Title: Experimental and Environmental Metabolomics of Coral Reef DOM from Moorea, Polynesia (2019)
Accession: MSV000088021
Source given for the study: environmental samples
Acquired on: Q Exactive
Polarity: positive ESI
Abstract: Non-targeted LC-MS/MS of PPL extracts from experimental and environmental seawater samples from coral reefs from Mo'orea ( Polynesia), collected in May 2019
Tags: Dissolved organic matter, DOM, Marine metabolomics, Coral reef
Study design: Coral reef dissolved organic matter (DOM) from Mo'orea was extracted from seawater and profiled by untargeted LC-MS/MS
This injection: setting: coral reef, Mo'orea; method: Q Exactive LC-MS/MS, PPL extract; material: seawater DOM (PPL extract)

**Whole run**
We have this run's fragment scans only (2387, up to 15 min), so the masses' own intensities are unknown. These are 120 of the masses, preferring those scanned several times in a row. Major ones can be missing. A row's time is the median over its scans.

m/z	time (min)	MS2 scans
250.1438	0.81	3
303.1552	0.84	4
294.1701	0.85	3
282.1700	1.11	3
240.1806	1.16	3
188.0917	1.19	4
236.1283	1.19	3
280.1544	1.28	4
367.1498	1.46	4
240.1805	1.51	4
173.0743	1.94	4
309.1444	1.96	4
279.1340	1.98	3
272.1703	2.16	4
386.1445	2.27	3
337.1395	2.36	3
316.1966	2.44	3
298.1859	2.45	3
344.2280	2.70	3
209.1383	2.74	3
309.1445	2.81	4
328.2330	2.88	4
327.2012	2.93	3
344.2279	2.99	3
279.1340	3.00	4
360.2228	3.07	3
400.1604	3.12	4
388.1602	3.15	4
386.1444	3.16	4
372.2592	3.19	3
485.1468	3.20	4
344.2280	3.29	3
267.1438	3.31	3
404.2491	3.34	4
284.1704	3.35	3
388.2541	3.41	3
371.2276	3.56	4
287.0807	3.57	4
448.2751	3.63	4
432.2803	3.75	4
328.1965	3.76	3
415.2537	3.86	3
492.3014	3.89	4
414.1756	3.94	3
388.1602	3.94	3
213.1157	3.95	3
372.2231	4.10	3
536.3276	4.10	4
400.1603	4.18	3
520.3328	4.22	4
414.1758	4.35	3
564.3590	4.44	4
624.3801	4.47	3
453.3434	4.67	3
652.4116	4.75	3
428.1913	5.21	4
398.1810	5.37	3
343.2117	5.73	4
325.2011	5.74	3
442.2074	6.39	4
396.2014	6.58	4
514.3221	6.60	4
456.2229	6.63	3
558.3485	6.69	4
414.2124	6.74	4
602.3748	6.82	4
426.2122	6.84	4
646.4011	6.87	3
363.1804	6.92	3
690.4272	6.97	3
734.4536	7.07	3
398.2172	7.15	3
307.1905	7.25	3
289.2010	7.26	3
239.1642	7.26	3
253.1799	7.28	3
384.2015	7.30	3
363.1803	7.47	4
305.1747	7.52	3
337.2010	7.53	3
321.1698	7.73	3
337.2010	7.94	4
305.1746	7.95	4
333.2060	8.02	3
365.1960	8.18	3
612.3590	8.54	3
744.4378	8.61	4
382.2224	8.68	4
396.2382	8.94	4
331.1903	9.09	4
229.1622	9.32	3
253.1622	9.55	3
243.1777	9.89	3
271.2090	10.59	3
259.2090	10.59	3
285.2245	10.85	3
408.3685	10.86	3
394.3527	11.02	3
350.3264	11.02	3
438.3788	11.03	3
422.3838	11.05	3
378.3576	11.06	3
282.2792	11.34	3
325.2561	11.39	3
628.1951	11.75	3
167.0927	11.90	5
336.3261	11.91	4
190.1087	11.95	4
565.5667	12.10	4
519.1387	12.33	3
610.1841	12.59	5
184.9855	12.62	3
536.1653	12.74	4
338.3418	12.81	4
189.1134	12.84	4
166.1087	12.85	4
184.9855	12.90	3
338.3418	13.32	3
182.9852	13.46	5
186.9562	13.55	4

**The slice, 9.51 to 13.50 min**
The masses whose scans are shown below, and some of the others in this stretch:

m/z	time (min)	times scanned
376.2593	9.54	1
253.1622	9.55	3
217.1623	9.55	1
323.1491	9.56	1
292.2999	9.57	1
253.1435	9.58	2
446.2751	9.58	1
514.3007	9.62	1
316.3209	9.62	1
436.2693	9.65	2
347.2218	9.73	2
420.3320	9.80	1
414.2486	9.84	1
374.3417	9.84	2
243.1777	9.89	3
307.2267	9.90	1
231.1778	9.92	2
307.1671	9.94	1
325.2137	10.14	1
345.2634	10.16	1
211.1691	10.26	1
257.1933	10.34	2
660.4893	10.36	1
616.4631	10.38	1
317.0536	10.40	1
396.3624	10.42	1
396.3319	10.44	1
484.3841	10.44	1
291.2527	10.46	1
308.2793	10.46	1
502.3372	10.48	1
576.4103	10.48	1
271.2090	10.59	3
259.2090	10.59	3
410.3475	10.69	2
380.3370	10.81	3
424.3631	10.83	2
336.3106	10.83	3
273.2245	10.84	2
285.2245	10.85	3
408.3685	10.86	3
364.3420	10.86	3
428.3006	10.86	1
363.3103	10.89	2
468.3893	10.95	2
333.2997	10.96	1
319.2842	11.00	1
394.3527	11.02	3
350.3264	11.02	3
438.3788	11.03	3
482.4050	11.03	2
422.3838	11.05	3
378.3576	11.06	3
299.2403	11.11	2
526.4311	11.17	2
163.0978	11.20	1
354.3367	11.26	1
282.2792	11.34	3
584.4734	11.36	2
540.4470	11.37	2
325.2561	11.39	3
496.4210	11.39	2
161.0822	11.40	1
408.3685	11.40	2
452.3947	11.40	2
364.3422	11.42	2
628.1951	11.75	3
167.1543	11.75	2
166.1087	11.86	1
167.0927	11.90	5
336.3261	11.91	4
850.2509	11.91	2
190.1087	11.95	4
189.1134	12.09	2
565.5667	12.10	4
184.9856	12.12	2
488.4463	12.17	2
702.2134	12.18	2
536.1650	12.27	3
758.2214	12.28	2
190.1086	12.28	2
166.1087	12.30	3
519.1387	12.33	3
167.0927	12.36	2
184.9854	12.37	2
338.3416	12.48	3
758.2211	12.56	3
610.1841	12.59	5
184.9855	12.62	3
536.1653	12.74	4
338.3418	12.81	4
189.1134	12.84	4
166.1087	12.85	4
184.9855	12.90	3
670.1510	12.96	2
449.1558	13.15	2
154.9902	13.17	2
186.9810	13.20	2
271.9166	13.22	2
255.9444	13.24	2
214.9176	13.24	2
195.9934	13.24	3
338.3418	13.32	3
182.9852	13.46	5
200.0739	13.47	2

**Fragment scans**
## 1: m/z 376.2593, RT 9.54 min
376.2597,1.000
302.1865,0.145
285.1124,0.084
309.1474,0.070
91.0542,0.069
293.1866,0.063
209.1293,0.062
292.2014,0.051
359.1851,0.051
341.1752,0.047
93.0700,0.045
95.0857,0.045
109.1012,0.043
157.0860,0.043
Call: [M+H]+ of C21H33N3O3; a weak lead is CC(C)(C)C(=O)Nc1cc(NC(=O)C(C)(C)C)cc(NC(=O)C(C)(C)C)c1 or something close to it. (p = 0.50).
Ranked candidates for C21H33N3O3 [M+H]+: 0.26 CC(C)(C)C(=O)Nc1cc(NC(=O)C(C)(C)C)cc(NC(=O)C(C)(C)C)c1; 0.74 something else
Peak assignments: 376.2597 precursor; 302.1865 C17H24N3O2+ (loss of C4H10O); 293.1866 C16H25N2O3+ (loss of C5H9N); 292.2014 C16H26N3O2+ (loss of C5H8O); 209.1293 C11H17N2O2+ (loss of C10H17NO); 157.0860 C8H13O3+; 109.1012 C8H13+; 95.0857 C7H11+; 93.0700 C7H9+; 91.0542 C7H7+

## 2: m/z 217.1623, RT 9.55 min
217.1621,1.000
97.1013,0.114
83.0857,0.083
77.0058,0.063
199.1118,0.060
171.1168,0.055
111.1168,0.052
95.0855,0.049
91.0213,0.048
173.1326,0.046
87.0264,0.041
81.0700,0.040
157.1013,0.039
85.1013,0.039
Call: Likely formula C12H24OS ([M+H]+, ion C12H25OS+). (p = 0.89).
Peak assignments: 217.1621 precursor; 111.1168 C8H15+ (loss of C4H10OS); 97.1013 C7H13+ (loss of C5H12OS); 95.0855 C7H11+; 91.0213 C3H7OS+ (loss of C9H18); 87.0264 C4H7S+ (loss of C8H18O); 85.1013 C6H13+ (loss of C6H12OS); 83.0857 C6H11+ (loss of C6H14OS); 81.0700 C6H9+; 77.0058 C2H5OS+ (loss of C10H20)

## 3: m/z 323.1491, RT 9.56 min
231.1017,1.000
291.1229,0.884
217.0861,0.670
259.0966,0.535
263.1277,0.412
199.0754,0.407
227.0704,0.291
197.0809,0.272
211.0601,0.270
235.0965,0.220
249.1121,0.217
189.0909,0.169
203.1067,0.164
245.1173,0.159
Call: [M+H]+ of C17H22O6; a weak lead is COC(=O)CCC(C)=CCC1=C(C)C(=O)C(OC)=C(OC)C1=O or something close to it. (p = 0.51).
Ranked candidates for C17H22O6 [M+H]+: 0.35 COC(=O)CCC(C)=CCC1=C(C)C(=O)C(OC)=C(OC)C1=O; 0.03 COC(=O)C1CCC(C2=C(C)C(=O)C(OC)=C(OC)C2=O)CC1; 0.62 something else
Peak assignments: 291.1229 C16H19O5+ (loss of CH4O); 263.1277 C15H19O4+ (loss of C2H4O2); 259.0966 C15H15O4+; 249.1121 C14H17O4+ (loss of C3H6O2); 245.1173 C15H17O3+ (loss of C2H6O3); 235.0965 C13H15O4+ (loss of C4H8O2); 231.1017 C14H15O3+ (loss of C3H8O3); 227.0704 C14H11O3+; 217.0861 C13H13O3+ (loss of C4H10O3); 211.0601 C10H11O5+ (loss of C7H12O); 203.1067 C13H15O2+ (loss of C4H8O4); 197.0809 C10H13O4+ (loss of C7H10O2); 189.0909 C12H13O2+ (loss of C5H10O4)

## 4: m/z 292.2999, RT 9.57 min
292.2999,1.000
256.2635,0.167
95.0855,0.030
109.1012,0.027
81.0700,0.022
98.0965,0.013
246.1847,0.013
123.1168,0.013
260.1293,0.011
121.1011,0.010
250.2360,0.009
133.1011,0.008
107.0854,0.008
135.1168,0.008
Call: The ion is C20H38N+. This scan alone may not settle the call.

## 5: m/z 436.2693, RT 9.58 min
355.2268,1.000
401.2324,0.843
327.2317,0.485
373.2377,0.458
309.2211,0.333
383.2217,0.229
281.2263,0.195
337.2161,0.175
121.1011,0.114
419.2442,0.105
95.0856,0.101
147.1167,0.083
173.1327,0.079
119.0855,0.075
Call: [M+NH4]+ of C24H34O6; a weak lead is CC(C)C1=CC23CCC4C(C)(C(=O)O)CCCC4(C)C2CC1C(C(=O)O)C3C(=O)O or something close to it. (p = 0.51).
Ranked candidates for C24H34O6 [M+NH4]+: 0.36 CC(C)C1=CC23CCC4C(C)(C(=O)O)CCCC4(C)C2CC1C(C(=O)O)C3C(=O)O; 0.06 CC(C)C1=CC23CCC4C(C)(C(=O)O)CCCC4(C)C2CC1C(OC=O)C3C(=O)O; 0.04 CC(C)C12C=C3C(CC4C(C)(C(=O)O)CCCC4(C)C3CC1)C(C(=O)O)C2C(=O)O; 0.54 something else
Peak assignments: 419.2442 C24H35O6+ (loss of NH3); 401.2324 C24H33O5+ (loss of H2O + NH3); 383.2217 C24H31O4+ (loss of 2 H2O + NH3); 373.2377 C23H33O4+ (loss of CH5NO2); 355.2268 C23H31O3+; 337.2161 C23H29O2+; 327.2317 C22H31O2+ (loss of C2H7NO4); 309.2211 C22H29O+; 281.2263 C21H29+ (loss of C3H9NO6); 173.1327 C13H17+; 147.1167 C11H15+; 121.1011 C9H13+; 119.0855 C9H11+; 95.0856 C7H11+

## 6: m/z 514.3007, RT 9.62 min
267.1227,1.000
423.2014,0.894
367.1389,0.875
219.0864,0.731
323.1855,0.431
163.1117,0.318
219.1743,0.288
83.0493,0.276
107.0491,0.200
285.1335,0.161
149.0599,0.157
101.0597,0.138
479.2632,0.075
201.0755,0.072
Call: Likely formula C26H40O9 ([M+NH4]+, ion C26H44NO9+). (p = 0.97).
Ranked candidates for C26H40O9 [M+NH4]+: 0.17 CC(C)(C)c1cc(CCC(=O)OCC(CO)(CO)COC(=O)CCC(=O)O)cc(C(C)(C)C)c1O (in silico); 0.83 something else
Peak assignments: 479.2632 C26H39O8+ (loss of H2O + NH3); 323.1855 C18H27O5+ (loss of C8H17NO4); 285.1335 C14H21O6+; 267.1227 C14H19O5+; 219.1743 C15H23O+; 219.0864 C9H15O6+; 201.0755 C9H13O5+; 163.1117 C11H15O+; 149.0599 C9H9O2+; 107.0491 C7H7O+; 101.0597 C5H9O2+; 83.0493 C5H7O+

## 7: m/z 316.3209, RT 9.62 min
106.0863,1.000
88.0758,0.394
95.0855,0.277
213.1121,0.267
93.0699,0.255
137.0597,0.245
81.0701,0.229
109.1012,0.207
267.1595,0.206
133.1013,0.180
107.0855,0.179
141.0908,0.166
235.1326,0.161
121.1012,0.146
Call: Likely formula C19H41NO2 ([M+H]+, ion C19H42NO2+). This scan alone may not settle the call. (p = 0.72).
Ranked candidates: 0.17 FA 19:0, CCCCCCCCCCCCCCCCCCC(=O)O as [M+NH4]+; 0.10 Methyl stearate, CCCCCCCCCCCCCCCCCC(=O)OC as [M+NH4]+; 0.08 2-[2-hydroxyethyl(pentadecyl)amino]ethanol, CCCCCCCCCCCCCCCN(CCO)CCO as [M+H]+; 0.65 something else
Peak assignments: 121.1012 C9H13+; 109.1012 C8H13+; 107.0855 C8H11+; 106.0863 C4H12NO2+; 95.0855 C7H11+; 93.0699 C7H9+; 88.0758 C4H10NO+; 81.0701 C6H9+

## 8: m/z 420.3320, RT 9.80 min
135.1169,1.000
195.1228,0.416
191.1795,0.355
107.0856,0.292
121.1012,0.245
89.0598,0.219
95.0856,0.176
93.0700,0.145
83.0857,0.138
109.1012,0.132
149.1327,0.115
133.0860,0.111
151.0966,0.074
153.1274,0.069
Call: Likely formula C22H42O6 ([M+NH4]+, ion C22H46NO6+). (p = 0.91).
Peak assignments: 195.1228 C8H19O5+; 191.1795 C14H23+; 153.1274 C10H17O+; 151.0966 C6H15O4+; 149.1327 C11H17+; 135.1169 C10H15+; 121.1012 C9H13+; 109.1012 C8H13+; 107.0856 C8H11+; 95.0856 C7H11+; 93.0700 C7H9+; 83.0857 C6H11+

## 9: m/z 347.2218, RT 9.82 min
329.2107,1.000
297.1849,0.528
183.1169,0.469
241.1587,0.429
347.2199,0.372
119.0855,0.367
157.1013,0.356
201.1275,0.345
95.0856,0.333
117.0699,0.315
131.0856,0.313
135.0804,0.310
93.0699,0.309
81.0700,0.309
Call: Likely formula C21H30O4 ([M+H]+, ion C21H31O4+). (p = 0.71).
Ranked candidates for C21H30O4 [M+H]+: 0.12 Corticosterone, CC12CCC(=O)C=C1CCC1C2C(O)CC2(C)C(C(=O)CO)CCC12; 0.05 6,13,19-trihydroxyhenicosa-7,9,11,17-tetraen-15-yn-2-one, CCC(O)C=CC#CCC(O)C=CC=CC=CC(O)CCCC(C)=O; 0.83 something else
Peak assignments: 347.2199 precursor; 329.2107 C21H29O3+ (loss of H2O); 297.1849 C20H25O2+; 241.1587 C17H21O+ (loss of C4H10O3); 201.1275 C14H17O+ (loss of C7H14O3); 183.1169 C14H15+ (loss of C7H16O4); 157.1013 C12H13+ (loss of C9H18O4); 135.0804 C9H11O+; 131.0856 C10H11+; 119.0855 C9H11+; 117.0699 C9H9+; 95.0856 C7H11+; 93.0699 C7H9+; 81.0700 C6H9+

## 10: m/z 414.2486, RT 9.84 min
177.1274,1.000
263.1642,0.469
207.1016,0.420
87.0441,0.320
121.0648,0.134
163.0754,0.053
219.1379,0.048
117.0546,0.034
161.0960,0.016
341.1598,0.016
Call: The ion is C21H36NO7+. (p = 0.95).
Peak assignments: 263.1642 C16H23O3+ (loss of C5H13NO4); 219.1379 C14H19O2+ (loss of C7H17NO5); 207.1016 C12H15O3+; 177.1274 C12H17O+; 163.0754 C10H11O2+; 121.0648 C8H9O+; 87.0441 C4H7O2+

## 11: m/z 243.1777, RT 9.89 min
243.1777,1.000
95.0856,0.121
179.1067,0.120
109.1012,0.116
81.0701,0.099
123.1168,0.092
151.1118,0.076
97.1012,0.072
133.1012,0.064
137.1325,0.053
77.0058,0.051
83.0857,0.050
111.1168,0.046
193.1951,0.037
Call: Likely formula C14H26OS ([M+H]+, ion C14H27OS+). (p = 0.76).
Peak assignments: 243.1777 precursor; 193.1951 C14H25+ (loss of H2OS); 151.1118 C10H15O+; 137.1325 C10H17+ (loss of C4H10OS); 133.1012 C10H13+; 123.1168 C9H15+ (loss of C5H12OS); 111.1168 C8H15+ (loss of C6H12OS); 109.1012 C8H13+ (loss of C6H14OS); 97.1012 C7H13+ (loss of C7H14OS); 95.0856 C7H11+ (loss of C7H16OS); 83.0857 C6H11+ (loss of C8H16OS); 81.0701 C6H9+ (loss of C8H18OS); 77.0058 C2H5OS+ (loss of C12H22)

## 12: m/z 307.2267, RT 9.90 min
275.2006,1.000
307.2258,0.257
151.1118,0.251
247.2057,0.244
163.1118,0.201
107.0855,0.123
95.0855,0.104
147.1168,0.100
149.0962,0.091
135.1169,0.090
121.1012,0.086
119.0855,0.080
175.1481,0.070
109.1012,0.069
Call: Likely formula C19H30O3 ([M+H]+, ion C19H31O3+). (p = 0.91).
Peak assignments: 307.2258 precursor; 275.2006 C18H27O2+ (loss of CH4O); 247.2057 C17H27O+ (loss of C2H4O2); 175.1481 C13H19+ (loss of C6H12O3); 163.1118 C11H15O+ (loss of C8H16O2); 151.1118 C10H15O+ (loss of C9H16O2); 149.0962 C10H13O+ (loss of C9H18O2); 147.1168 C11H15+ (loss of C8H16O3); 135.1169 C10H15+ (loss of C9H16O3); 121.1012 C9H13+ (loss of C10H18O3); 119.0855 C9H11+ (loss of C10H20O3); 109.1012 C8H13+ (loss of C11H18O3); 107.0855 C8H11+; 95.0855 C7H11+

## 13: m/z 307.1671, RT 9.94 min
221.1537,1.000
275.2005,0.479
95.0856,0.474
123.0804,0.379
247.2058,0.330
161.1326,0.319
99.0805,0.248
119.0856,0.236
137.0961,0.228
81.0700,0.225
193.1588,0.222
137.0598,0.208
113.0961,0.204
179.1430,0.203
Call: Tentative composition C16H28KO3+. Another ion of the same compound would help confirm this. (p = 0.88).
Peak assignments: 221.1537 C14H21O2+; 193.1588 C13H21O+ (loss of C3H7KO2); 179.1430 C12H19O+ (loss of C4H9KO2); 161.1326 C12H17+; 137.0961 C9H13O+ (loss of C7H15KO2); 137.0598 C8H9O2+; 123.0804 C8H11O+ (loss of C8H17KO2); 119.0856 C9H11+; 113.0961 C7H13O+ (loss of C9H15KO2); 99.0805 C6H11O+; 95.0856 C7H11+; 81.0700 C6H9+

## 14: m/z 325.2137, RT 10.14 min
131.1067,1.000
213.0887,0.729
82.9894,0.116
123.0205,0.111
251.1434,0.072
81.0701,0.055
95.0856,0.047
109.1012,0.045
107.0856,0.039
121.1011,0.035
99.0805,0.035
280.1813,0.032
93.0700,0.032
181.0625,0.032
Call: Tentative composition C15H34O5P+. (p = 0.78).
Peak assignments: 213.0887 C7H18O5P+ (loss of C8H16); 131.1067 C7H15O2+ (loss of C8H19O3P); 123.0205 C3H8O3P+; 109.1012 C8H13+; 95.0856 C7H11+; 82.9894 H4O3P+; 81.0701 C6H9+

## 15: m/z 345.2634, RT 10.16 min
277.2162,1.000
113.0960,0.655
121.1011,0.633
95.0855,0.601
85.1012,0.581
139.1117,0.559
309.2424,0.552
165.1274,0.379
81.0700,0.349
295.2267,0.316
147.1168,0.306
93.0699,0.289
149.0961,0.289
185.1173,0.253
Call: Tentatively the lipid FA 18:1;O3 methyl ester (C19H36O5, [M+H]+). (p = 0.54).
Peak assignments: 309.2424 C19H33O3+ (loss of 2 H2O); 295.2267 C18H31O3+; 277.2162 C18H29O2+; 185.1173 C10H17O3+ (loss of C9H20O2); 165.1274 C11H17O+; 149.0961 C10H13O+; 147.1168 C11H15+; 139.1117 C9H15O+; 121.1011 C9H13+; 113.0960 C7H13O+; 95.0855 C7H11+; 93.0699 C7H9+; 85.1012 C6H13+; 81.0700 C6H9+

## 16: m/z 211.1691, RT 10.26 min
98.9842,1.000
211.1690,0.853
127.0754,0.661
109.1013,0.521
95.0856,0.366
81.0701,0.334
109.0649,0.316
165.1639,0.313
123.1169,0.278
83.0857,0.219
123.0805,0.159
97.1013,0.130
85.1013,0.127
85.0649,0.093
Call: Likely formula C13H22O2 ([M+H]+, ion C13H23O2+). (p = 0.96).
Peak assignments: 211.1690 precursor; 165.1639 C12H21+ (loss of CH2O2); 127.0754 C7H11O2+ (loss of C6H12); 123.1169 C9H15+ (loss of C4H8O2); 123.0805 C8H11O+ (loss of C5H12O); 109.1013 C8H13+ (loss of C5H10O2); 109.0649 C7H9O+ (loss of C6H14O); 97.1013 C7H13+ (loss of C6H10O2); 95.0856 C7H11+ (loss of C6H12O2); 85.1013 C6H13+ (loss of C7H10O2); 85.0649 C5H9O+ (loss of C8H14O); 83.0857 C6H11+ (loss of C7H12O2); 81.0701 C6H9+ (loss of C7H14O2)

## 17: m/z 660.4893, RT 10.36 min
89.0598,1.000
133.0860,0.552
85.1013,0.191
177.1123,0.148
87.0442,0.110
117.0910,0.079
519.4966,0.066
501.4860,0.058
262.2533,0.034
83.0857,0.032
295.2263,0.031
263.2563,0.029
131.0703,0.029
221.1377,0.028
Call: [M+NH4]+ of C32H66O12; a weak lead is CCCCCCCCCCOCCOCCOCCOCCOCCOCCOCCOCCOCCOCCOCCO or something close to it. (p = 0.58).
Peak assignments: 177.1123 C8H17O4+; 133.0860 C6H13O3+; 117.0910 C6H13O2+; 89.0598 C4H9O2+; 87.0442 C4H7O2+; 85.1013 C6H13+

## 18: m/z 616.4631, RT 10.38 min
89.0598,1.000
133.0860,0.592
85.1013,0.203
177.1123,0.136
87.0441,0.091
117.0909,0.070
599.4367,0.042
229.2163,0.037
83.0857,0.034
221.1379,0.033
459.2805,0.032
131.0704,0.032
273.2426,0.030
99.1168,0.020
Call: [M+NH4]+ of C30H62O11; a weak lead is CCCCCCCCCCOCCOCCOCCOCCOCCOCCOCCOCCOCCOCCO or something close to it. (p = 0.51). Likely class: Organooxygen compounds.
Ranked candidates for C30H62O11 [M+NH4]+: 0.35 CCCCCCCCCCOCCOCCOCCOCCOCCOCCOCCOCCOCCOCCO; 0.65 something else
Peak assignments: 599.4367 C30H63O11+ (loss of NH3); 177.1123 C8H17O4+; 133.0860 C6H13O3+; 117.0909 C6H13O2+; 89.0598 C4H9O2+; 87.0441 C4H7O2+; 85.1013 C6H13+

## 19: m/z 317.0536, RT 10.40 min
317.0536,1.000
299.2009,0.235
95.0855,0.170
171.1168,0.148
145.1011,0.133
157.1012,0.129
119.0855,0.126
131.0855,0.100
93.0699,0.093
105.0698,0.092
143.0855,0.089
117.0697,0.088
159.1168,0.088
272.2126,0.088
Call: Low-mass fragments fit 105.0698 C8H9+, 95.0855 C7H11+, 93.0699 C7H9+. No formula scored well. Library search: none.

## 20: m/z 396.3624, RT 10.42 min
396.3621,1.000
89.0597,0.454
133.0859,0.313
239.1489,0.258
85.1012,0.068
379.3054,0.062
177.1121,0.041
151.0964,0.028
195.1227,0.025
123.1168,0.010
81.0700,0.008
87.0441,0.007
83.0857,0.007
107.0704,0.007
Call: Low-mass fragments fit 151.0964 C6H15O4+, 133.0859 C6H13O3+, 89.0597 C4H9O2+, 85.1012 C6H13+. Commonly read as 133.0859 (polyethylene glycol unit), 89.0597 (polyethylene glycol unit), though other structures fit. No formula scored well. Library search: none.

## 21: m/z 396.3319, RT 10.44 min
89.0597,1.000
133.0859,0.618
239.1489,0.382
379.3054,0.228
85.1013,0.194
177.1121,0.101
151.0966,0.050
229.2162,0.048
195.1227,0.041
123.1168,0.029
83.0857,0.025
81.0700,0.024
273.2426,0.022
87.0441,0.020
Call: [M+NH4]+ of C20H42O6; a weak lead is 2-[2-[2-[2-(2-decoxyethoxy)ethoxy]ethoxy]ethoxy]ethanol, CCCCCCCCCCOCCOCCOCCOCCOCCO or something close to it. (p = 0.51).
Peak assignments: 379.3054 C20H43O6+ (loss of NH3); 239.1489 C10H23O6+ (loss of C10H23N); 195.1227 C8H19O5+; 177.1121 C8H17O4+; 151.0966 C6H15O4+; 133.0859 C6H13O3+; 89.0597 C4H9O2+; 85.1013 C6H13+

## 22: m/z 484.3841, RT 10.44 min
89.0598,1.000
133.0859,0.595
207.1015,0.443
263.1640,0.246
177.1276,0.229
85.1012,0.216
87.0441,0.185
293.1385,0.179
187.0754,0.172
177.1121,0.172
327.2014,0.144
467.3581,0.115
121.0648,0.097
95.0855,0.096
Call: [M+NH4]+ of C24H50O8; a weak lead is CCCCCCCCCCOCCOCCOCCOCCOCCOCCOCCO or something close to it. (p = 0.58).
Peak assignments: 467.3581 C24H51O8+ (loss of NH3); 327.2014 C14H31O8+ (loss of C10H23N); 263.1640 C16H23O3+; 207.1015 C12H15O3+; 177.1276 C12H17O+; 177.1121 C8H17O4+; 133.0859 C6H13O3+; 121.0648 C8H9O+; 95.0855 C7H11+; 89.0598 C4H9O2+; 87.0441 C4H7O2+; 85.1012 C6H13+

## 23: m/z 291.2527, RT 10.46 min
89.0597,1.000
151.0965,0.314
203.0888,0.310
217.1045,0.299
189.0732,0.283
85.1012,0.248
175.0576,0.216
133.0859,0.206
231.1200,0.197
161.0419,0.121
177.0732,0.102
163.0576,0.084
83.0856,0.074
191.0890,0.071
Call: [M+H]+ of C16H34O4; a weak lead is 2-[2-(2-decoxyethoxy)ethoxy]ethanol, CCCCCCCCCCOCCOCCOCCO or something close to it. (p = 0.53).
Peak assignments: 151.0965 C6H15O4+ (loss of C10H20); 85.1012 C6H13+; 83.0856 C6H11+

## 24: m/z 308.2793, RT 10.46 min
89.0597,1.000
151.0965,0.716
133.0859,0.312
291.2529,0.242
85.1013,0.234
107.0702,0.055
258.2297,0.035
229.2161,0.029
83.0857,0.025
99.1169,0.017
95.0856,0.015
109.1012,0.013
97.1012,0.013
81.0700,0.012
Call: Elutes with scan 23, and the two masses fit one molecule, C16H34O4, as [M+H]+ there and [M+NH4]+ here. [M+NH4]+ of C16H34O4; a weak lead is 2-[2-(2-decoxyethoxy)ethoxy]ethanol, CCCCCCCCCCOCCOCCOCCO or something close to it. (p = 0.56).
Peak assignments: 291.2529 C16H35O4+ (loss of NH3); 151.0965 C6H15O4+ (loss of C10H23N); 107.0702 C4H11O3+; 85.1013 C6H13+

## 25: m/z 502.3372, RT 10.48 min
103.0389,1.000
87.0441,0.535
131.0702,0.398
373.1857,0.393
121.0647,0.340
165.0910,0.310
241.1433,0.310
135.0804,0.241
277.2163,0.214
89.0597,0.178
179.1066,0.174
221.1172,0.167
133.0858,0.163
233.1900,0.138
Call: [M+NH4]+ of C26H44O8; best candidate, uncertain: CC(C)(C)CC(C)(C)c1ccc(OCCOCCOCCOCCOCCOCC(=O)O)cc1. (p = 0.59).
Ranked candidates for C26H44O8 [M+NH4]+: 0.59 CC(C)(C)CC(C)(C)c1ccc(OCCOCCOCCOCCOCCOCC(=O)O)cc1; 0.12 CCCCCCCCc1ccc(OCCOCCOCCOCCOCCOCC(=O)O)cc1; 0.03 CCCCCC(C)(C)c1ccc(OCCOCCOCCOCCOCCOCC(=O)O)cc1; 0.26 something else
Peak assignments: 373.1857 C18H29O8+ (loss of C8H19N); 277.2163 C18H29O2+; 241.1433 C13H21O4+; 233.1900 C16H25O+; 221.1172 C13H17O3+; 179.1066 C11H15O2+; 165.0910 C10H13O2+; 135.0804 C9H11O+; 133.0858 C6H13O3+; 131.0702 C6H11O3+; 121.0647 C8H9O+; 103.0389 C4H7O3+; 89.0597 C4H9O2+; 87.0441 C4H7O2+

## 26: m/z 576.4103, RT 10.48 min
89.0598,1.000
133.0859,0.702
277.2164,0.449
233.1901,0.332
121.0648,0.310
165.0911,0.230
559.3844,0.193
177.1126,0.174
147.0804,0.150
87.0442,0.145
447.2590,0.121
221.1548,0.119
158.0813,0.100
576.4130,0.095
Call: [M+NH4]+ of C30H54O9; best candidate, uncertain: Anapoe-X-114, CC(C)(C)CC(C)(C)c1ccc(OCCOCCOCCOCCOCCOCCOCCOCCO)cc1. (p = 0.52).
Ranked candidates for C30H54O9 [M+NH4]+: 0.52 Anapoe-X-114, CC(C)(C)CC(C)(C)c1ccc(OCCOCCOCCOCCOCCOCCOCCOCCO)cc1; 0.11 CCCCCCCCc1ccc(OCCOCCOCCOCCOCCOCCOCCOCCO)cc1; 0.37 something else
Peak assignments: 576.4130 precursor; 559.3844 C30H55O9+ (loss of NH3); 447.2590 C22H39O9+ (loss of C8H19N); 277.2164 C18H29O2+; 233.1901 C16H25O+; 177.1126 C8H17O4+; 165.0911 C10H13O2+; 158.0813 C7H12NO3+; 147.0804 C10H11O+; 133.0859 C6H13O3+; 121.0648 C8H9O+; 89.0598 C4H9O2+; 87.0442 C4H7O2+

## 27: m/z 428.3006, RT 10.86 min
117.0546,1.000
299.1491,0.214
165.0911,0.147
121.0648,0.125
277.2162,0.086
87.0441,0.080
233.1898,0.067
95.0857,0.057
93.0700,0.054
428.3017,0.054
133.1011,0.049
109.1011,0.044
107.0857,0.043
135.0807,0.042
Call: Tentative composition C23H42NO6+.
Peak assignments: 428.3017 precursor; 299.1491 C15H23O6+ (loss of C8H19N); 277.2162 C18H29O2+ (loss of C5H13NO4); 233.1898 C16H25O+ (loss of C7H17NO5); 165.0911 C10H13O2+; 135.0807 C9H11O+; 133.1011 C10H13+; 121.0648 C8H9O+; 117.0546 C5H9O3+; 109.1011 C8H13+; 107.0857 C8H11+; 95.0857 C7H11+; 93.0700 C7H9+; 87.0441 C4H7O2+

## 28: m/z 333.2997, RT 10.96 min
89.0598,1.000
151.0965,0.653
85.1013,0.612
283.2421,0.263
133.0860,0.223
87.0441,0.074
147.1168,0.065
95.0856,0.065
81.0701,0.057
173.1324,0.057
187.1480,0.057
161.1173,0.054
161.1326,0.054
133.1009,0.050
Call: [M+H]+ of C19H40O4; a weak lead is 2-[2-(2-tridecoxyethoxy)ethoxy]ethanol, CCCCCCCCCCCCCOCCOCCOCCO or something close to it. (p = 0.51).
Ranked candidates for C19H40O4 [M+H]+: 0.18 2-[2-(2-tridecoxyethoxy)ethoxy]ethanol, CCCCCCCCCCCCCOCCOCCOCCO; 0.82 something else
Peak assignments: 161.1326 C12H17+; 161.1173 C8H17O3+ (loss of C11H24O); 151.0965 C6H15O4+ (loss of C13H26); 147.1168 C11H15+; 133.1009 C10H13+; 95.0856 C7H11+; 87.0441 C4H7O2+; 85.1013 C6H13+; 81.0701 C6H9+

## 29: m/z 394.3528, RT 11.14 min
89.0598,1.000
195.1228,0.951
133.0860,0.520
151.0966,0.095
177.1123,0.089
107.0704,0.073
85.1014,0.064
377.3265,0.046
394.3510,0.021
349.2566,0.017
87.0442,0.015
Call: Likely formula C21H44O5 ([M+NH4]+, ion C21H48NO5+). (p = 0.98).
Ranked candidates for C21H44O5 [M+NH4]+: 0.13 2-[2-[2-(2-tridecoxyethoxy)ethoxy]ethoxy]ethanol, CCCCCCCCCCCCCOCCOCCOCCOCCO; 0.06 2-[2-[2-(2-tridecan-7-yloxyethoxy)ethoxy]ethoxy]ethanol, CCCCCCC(CCCCCC)OCCOCCOCCOCCO; 0.04 CCCCCCCCCCCC(C)OCCOCCOCCOCCO (in silico); 0.77 something else
Peak assignments: 394.3510 precursor; 377.3265 C21H45O5+ (loss of NH3); 195.1228 C8H19O5+ (loss of C13H29N); 151.0966 C6H15O4+; 107.0704 C4H11O3+; 85.1014 C6H13+

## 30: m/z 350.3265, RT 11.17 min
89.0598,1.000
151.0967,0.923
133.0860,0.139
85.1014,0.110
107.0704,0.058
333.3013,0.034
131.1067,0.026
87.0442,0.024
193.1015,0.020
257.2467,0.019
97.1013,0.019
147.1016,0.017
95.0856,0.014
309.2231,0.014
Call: This mass peaks at the same time as that of scan 28, and together they fit one molecule, C19H40O4, as [M+H]+ there and [M+NH4]+ here. That would make the ion C19H44NO4+.
Ranked candidates for C19H40O4 [M+NH4]+: 0.50 2-[2-(2-tridecoxyethoxy)ethoxy]ethanol, CCCCCCCCCCCCCOCCOCCOCCO; 0.09 2-[2-(2-tridecan-2-yloxyethoxy)ethoxy]ethanol, CCCCCCCCCCCC(C)OCCOCCOCCO; 0.41 something else
Peak assignments: 151.0967 C6H15O4+ (loss of C13H29N); 107.0704 C4H11O3+; 85.1014 C6H13+

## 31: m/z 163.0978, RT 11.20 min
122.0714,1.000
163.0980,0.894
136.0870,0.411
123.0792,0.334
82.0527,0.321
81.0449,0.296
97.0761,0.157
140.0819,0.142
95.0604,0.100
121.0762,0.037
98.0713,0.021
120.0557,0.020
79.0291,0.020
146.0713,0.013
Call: The ion is C8H11N4+. (p = 1.00).
Peak assignments: 163.0980 precursor; 136.0870 C7H10N3+ (loss of HCN); 123.0792 C6H9N3+•; 122.0714 C6H8N3+ (loss of C2H3N); 97.0761 C5H9N2+ (loss of C3H2N2); 95.0604 C5H7N2+ (loss of C3H4N2); 81.0449 C4H5N2+ (loss of C4H6N2)

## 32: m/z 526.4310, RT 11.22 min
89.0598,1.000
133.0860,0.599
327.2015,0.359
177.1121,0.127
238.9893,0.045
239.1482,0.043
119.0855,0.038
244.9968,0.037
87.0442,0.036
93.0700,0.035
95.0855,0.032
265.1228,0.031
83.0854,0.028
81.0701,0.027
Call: Likely formula C27H56O8 ([M+NH4]+, ion C27H60NO8+). (p = 0.97).
Ranked candidates for C27H56O8 [M+NH4]+: 0.19 CCCCCCCCCCCCCOCCOCCOCCOCCOCCOCCOCCO; 0.10 CCCCCCCCCCCC(C)OCCOCCOCCOCCOCCOCCOCCO (in silico); 0.71 something else
Peak assignments: 327.2015 C14H31O8+ (loss of C13H29N); 239.1482 C10H23O6+

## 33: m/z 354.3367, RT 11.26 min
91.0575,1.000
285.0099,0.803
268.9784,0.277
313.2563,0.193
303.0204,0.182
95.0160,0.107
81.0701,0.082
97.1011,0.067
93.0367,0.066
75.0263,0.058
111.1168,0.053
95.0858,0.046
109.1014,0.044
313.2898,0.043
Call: The ion is C22H44NO2+. This scan alone may not settle the call. Some main peaks are unassigned, so the spectrum may be mixed.

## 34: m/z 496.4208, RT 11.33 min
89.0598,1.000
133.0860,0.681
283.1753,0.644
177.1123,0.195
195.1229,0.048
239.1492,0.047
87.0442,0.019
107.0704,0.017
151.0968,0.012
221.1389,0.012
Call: Likely formula C26H54O7 ([M+NH4]+, ion C26H58NO7+). (p = 0.92). Likely class: Organooxygen compounds.
Peak assignments: 283.1753 C12H27O7+; 239.1492 C10H23O6+; 195.1229 C8H19O5+

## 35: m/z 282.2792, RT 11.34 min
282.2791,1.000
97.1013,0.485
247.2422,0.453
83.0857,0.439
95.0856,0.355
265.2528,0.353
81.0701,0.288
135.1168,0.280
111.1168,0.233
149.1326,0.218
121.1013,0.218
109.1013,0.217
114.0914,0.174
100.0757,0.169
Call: The ion is C18H36NO+. (p = 1.00).
Peak assignments: 282.2791 precursor; 265.2528 C18H33O+ (loss of NH3); 247.2422 C18H31+ (loss of H2O + NH3); 149.1326 C11H17+; 135.1168 C10H15+; 121.1013 C9H13+; 114.0914 C6H12NO+ (loss of C12H24); 111.1168 C8H15+ (loss of C10H21NO); 109.1013 C8H13+ (loss of C10H23NO); 100.0757 C5H10NO+ (loss of C13H26); 97.1013 C7H13+ (loss of C11H23NO); 95.0856 C7H11+ (loss of C11H25NO); 83.0857 C6H11+ (loss of C12H25NO); 81.0701 C6H9+

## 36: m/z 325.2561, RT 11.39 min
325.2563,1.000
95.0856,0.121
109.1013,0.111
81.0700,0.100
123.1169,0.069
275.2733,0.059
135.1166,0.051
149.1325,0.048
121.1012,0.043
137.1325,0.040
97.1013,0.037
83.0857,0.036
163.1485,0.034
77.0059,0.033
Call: Tentative composition C20H37OS+. (p = 0.53).
Peak assignments: 325.2563 precursor; 275.2733 C20H35+ (loss of H2OS); 163.1485 C12H19+ (loss of C8H18OS); 149.1325 C11H17+ (loss of C9H20OS); 137.1325 C10H17+ (loss of C10H20OS); 135.1166 C10H15+ (loss of C10H22OS); 123.1169 C9H15+; 121.1012 C9H13+; 109.1013 C8H13+; 97.1013 C7H13+; 95.0856 C7H11+; 83.0857 C6H11+; 81.0700 C6H9+; 77.0059 C2H5OS+

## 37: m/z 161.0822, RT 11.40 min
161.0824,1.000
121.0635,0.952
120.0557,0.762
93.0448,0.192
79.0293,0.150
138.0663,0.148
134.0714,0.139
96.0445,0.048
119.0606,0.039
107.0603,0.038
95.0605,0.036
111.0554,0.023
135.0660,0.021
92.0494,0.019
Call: The ion is C8H9N4+. (p = 1.00).
Peak assignments: 161.0824 precursor; 134.0714 C7H8N3+ (loss of HCN); 121.0635 C6H7N3+•; 120.0557 C6H6N3+ (loss of C2H3N); 119.0606 C7H7N2+ (loss of CH2N2); 107.0603 C6H7N2+ (loss of C2H2N2); 93.0448 C5H5N2+ (loss of C3H4N2); 79.0293 C4H3N2+ (loss of C4H6N2)

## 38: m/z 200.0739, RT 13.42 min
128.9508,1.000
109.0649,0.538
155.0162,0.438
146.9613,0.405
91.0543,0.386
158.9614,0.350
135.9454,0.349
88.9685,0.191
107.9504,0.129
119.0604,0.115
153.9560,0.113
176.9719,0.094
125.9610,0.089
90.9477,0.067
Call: The ion is C9H14NO2S+. Some main peaks are unassigned, so the spectrum may be mixed.

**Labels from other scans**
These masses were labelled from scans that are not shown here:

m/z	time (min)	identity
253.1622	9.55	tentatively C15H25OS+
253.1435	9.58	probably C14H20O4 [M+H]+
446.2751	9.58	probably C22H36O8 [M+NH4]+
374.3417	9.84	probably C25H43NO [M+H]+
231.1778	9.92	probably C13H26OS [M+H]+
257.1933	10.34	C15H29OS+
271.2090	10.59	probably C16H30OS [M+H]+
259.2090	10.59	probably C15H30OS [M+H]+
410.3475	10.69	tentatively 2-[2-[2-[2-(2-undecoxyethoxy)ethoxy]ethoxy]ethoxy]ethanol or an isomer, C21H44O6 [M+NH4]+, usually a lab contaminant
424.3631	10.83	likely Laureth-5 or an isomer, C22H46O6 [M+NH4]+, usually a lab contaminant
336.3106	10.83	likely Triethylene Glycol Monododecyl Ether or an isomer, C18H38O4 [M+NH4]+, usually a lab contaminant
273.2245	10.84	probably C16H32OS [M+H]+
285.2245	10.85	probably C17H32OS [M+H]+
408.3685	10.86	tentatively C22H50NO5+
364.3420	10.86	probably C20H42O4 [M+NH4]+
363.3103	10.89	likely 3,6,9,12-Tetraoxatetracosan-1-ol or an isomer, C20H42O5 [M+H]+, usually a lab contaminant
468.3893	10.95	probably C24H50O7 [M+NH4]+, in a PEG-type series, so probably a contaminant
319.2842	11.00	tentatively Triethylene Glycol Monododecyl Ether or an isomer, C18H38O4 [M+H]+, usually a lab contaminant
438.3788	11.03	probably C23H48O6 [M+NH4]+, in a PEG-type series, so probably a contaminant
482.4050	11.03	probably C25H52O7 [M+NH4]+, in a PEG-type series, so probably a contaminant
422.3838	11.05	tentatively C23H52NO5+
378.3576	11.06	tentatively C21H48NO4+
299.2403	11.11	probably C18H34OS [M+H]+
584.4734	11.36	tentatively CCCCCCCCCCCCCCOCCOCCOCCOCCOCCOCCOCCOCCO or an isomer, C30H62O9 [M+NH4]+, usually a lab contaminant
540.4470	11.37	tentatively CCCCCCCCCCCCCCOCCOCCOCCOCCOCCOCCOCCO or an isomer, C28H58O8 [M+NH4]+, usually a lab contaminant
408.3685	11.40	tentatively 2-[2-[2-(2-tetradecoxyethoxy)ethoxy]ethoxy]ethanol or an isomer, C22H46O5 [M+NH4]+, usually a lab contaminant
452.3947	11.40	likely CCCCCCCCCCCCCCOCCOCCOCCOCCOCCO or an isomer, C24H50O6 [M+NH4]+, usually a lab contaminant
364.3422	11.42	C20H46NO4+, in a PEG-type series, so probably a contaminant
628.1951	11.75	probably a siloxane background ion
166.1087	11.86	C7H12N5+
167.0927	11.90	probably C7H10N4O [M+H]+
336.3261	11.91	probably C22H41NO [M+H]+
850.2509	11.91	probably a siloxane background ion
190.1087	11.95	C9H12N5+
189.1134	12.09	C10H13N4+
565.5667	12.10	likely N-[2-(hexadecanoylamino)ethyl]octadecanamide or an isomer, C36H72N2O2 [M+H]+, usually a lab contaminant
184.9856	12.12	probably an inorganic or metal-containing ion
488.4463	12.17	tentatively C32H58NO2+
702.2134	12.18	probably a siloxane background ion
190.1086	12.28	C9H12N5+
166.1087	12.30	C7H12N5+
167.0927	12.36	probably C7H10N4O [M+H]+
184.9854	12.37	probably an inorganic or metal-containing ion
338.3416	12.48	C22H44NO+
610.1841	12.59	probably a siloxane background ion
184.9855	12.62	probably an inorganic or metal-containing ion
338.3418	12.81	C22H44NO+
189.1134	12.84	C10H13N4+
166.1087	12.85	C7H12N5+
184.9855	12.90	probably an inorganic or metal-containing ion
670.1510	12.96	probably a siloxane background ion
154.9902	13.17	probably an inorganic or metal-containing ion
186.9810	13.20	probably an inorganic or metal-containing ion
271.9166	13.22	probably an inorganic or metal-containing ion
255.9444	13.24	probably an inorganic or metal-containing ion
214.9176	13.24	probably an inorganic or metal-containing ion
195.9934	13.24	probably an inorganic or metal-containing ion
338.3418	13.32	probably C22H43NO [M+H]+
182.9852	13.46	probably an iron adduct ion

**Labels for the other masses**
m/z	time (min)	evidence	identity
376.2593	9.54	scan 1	tentatively CC(C)(C)C(=O)Nc1cc(NC(=O)C(C)(C)C)cc(NC(=O)C(C)(C)C)c1 or an isomer, C21H33N3O3 [M+H]+, usually a lab contaminant
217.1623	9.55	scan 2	probably C12H24OS [M+H]+
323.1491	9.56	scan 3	tentatively COC(=O)CCC(C)=CCC1=C(C)C(=O)C(OC)=C(OC)C1=O or an isomer, C17H22O6 [M+H]+
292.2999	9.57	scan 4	probably C20H38N+
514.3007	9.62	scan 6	probably C26H40O9 [M+NH4]+
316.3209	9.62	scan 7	probably C19H41NO2 [M+H]+
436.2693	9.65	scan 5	tentatively CC(C)C1=CC23CCC4C(C)(C(=O)O)CCCC4(C)C2CC1C(C(=O)O)C3C(=O)O or an isomer, C24H34O6 [M+NH4]+
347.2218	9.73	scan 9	probably C21H30O4 [M+H]+
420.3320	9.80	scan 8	probably C22H42O6 [M+NH4]+
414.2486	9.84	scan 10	C21H36NO7+
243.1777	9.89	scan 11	probably C14H26OS [M+H]+
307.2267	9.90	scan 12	probably C19H30O3 [M+H]+
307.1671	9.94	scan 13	tentatively C16H28KO3+
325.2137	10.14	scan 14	tentatively C15H34O5P+
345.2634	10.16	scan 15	tentatively FA 18:1;O3 methyl ester, C19H36O5 [M+H]+
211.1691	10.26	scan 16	probably C13H22O2 [M+H]+
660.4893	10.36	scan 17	tentatively CCCCCCCCCCOCCOCCOCCOCCOCCOCCOCCOCCOCCOCCOCCO or an isomer, C32H66O12 [M+NH4]+, usually a lab contaminant
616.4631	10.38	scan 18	tentatively CCCCCCCCCCOCCOCCOCCOCCOCCOCCOCCOCCOCCOCCO or an isomer, C30H62O11 [M+NH4]+, usually a lab contaminant
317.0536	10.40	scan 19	not assigned
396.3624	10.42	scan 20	not assigned
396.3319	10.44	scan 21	tentatively 2-[2-[2-[2-(2-decoxyethoxy)ethoxy]ethoxy]ethoxy]ethanol or an isomer, C20H42O6 [M+NH4]+, usually a lab contaminant
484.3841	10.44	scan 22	tentatively CCCCCCCCCCOCCOCCOCCOCCOCCOCCOCCO or an isomer, C24H50O8 [M+NH4]+, usually a lab contaminant
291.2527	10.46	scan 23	tentatively 2-[2-(2-decoxyethoxy)ethoxy]ethanol or an isomer, C16H34O4 [M+H]+, usually a lab contaminant
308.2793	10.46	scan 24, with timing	probably [M+NH4]+ of the molecule that gives 291.2527 (tentatively 2-[2-(2-decoxyethoxy)ethoxy]ethanol or an isomer), usually a lab contaminant
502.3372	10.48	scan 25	tentatively CC(C)(C)CC(C)(C)c1ccc(OCCOCCOCCOCCOCCOCC(=O)O)cc1, C26H44O8 [M+NH4]+, usually a lab contaminant
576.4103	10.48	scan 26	tentatively Anapoe-X-114, C30H54O9 [M+NH4]+, usually a lab contaminant
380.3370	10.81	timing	probably [M+NH4]+ of the molecule that gives 363.3103 (likely 3,6,9,12-Tetraoxatetracosan-1-ol or an isomer), usually a lab contaminant
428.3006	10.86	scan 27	tentatively C23H42NO6+
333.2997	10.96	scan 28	tentatively 2-[2-(2-tridecoxyethoxy)ethoxy]ethanol or an isomer, C19H40O4 [M+H]+, usually a lab contaminant
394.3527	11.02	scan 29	probably C21H44O5 [M+NH4]+, in a PEG-type series, so probably a contaminant
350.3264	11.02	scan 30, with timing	probably [M+NH4]+ of the molecule that gives 333.2997 (tentatively 2-[2-(2-tridecoxyethoxy)ethoxy]ethanol or an isomer), usually a lab contaminant
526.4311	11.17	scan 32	probably C27H56O8 [M+NH4]+, in a PEG-type series, so probably a contaminant
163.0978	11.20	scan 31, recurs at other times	C8H11N4+ (perhaps background, or a peak's tail)
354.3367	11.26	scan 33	probably C22H44NO2+ (the spectrum may be mixed)
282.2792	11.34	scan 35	C18H36NO+
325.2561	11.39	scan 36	tentatively C20H37OS+
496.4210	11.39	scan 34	probably C26H54O7 [M+NH4]+, in a PEG-type series, so probably a contaminant
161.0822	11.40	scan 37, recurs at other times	C8H9N4+ (perhaps background, or a peak's tail)
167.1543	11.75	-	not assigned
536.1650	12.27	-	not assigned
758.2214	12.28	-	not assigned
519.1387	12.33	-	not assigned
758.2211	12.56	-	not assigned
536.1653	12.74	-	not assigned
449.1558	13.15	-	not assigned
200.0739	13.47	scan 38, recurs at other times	probably C9H14NO2S+ (the spectrum may be mixed) (perhaps background, or a peak's tail)

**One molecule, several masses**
- At 10.46 min, 2 masses probably come from one molecule, tentatively 2-[2-(2-decoxyethoxy)ethoxy]ethanol or an isomer (C16H34O4), usually a lab contaminant: 291.2527 [M+H]+ and 308.2793 [M+NH4]+.
- At 10.89 min, 2 masses probably come from one molecule, likely 3,6,9,12-Tetraoxatetracosan-1-ol or an isomer (C20H42O5), usually a lab contaminant: 363.3103 [M+H]+ and 380.3370 [M+NH4]+.
- At 10.96 min, 2 masses probably come from one molecule, tentatively 2-[2-(2-tridecoxyethoxy)ethoxy]ethanol or an isomer (C19H40O4), usually a lab contaminant: 333.2997 [M+H]+ and 350.3264 [M+NH4]+.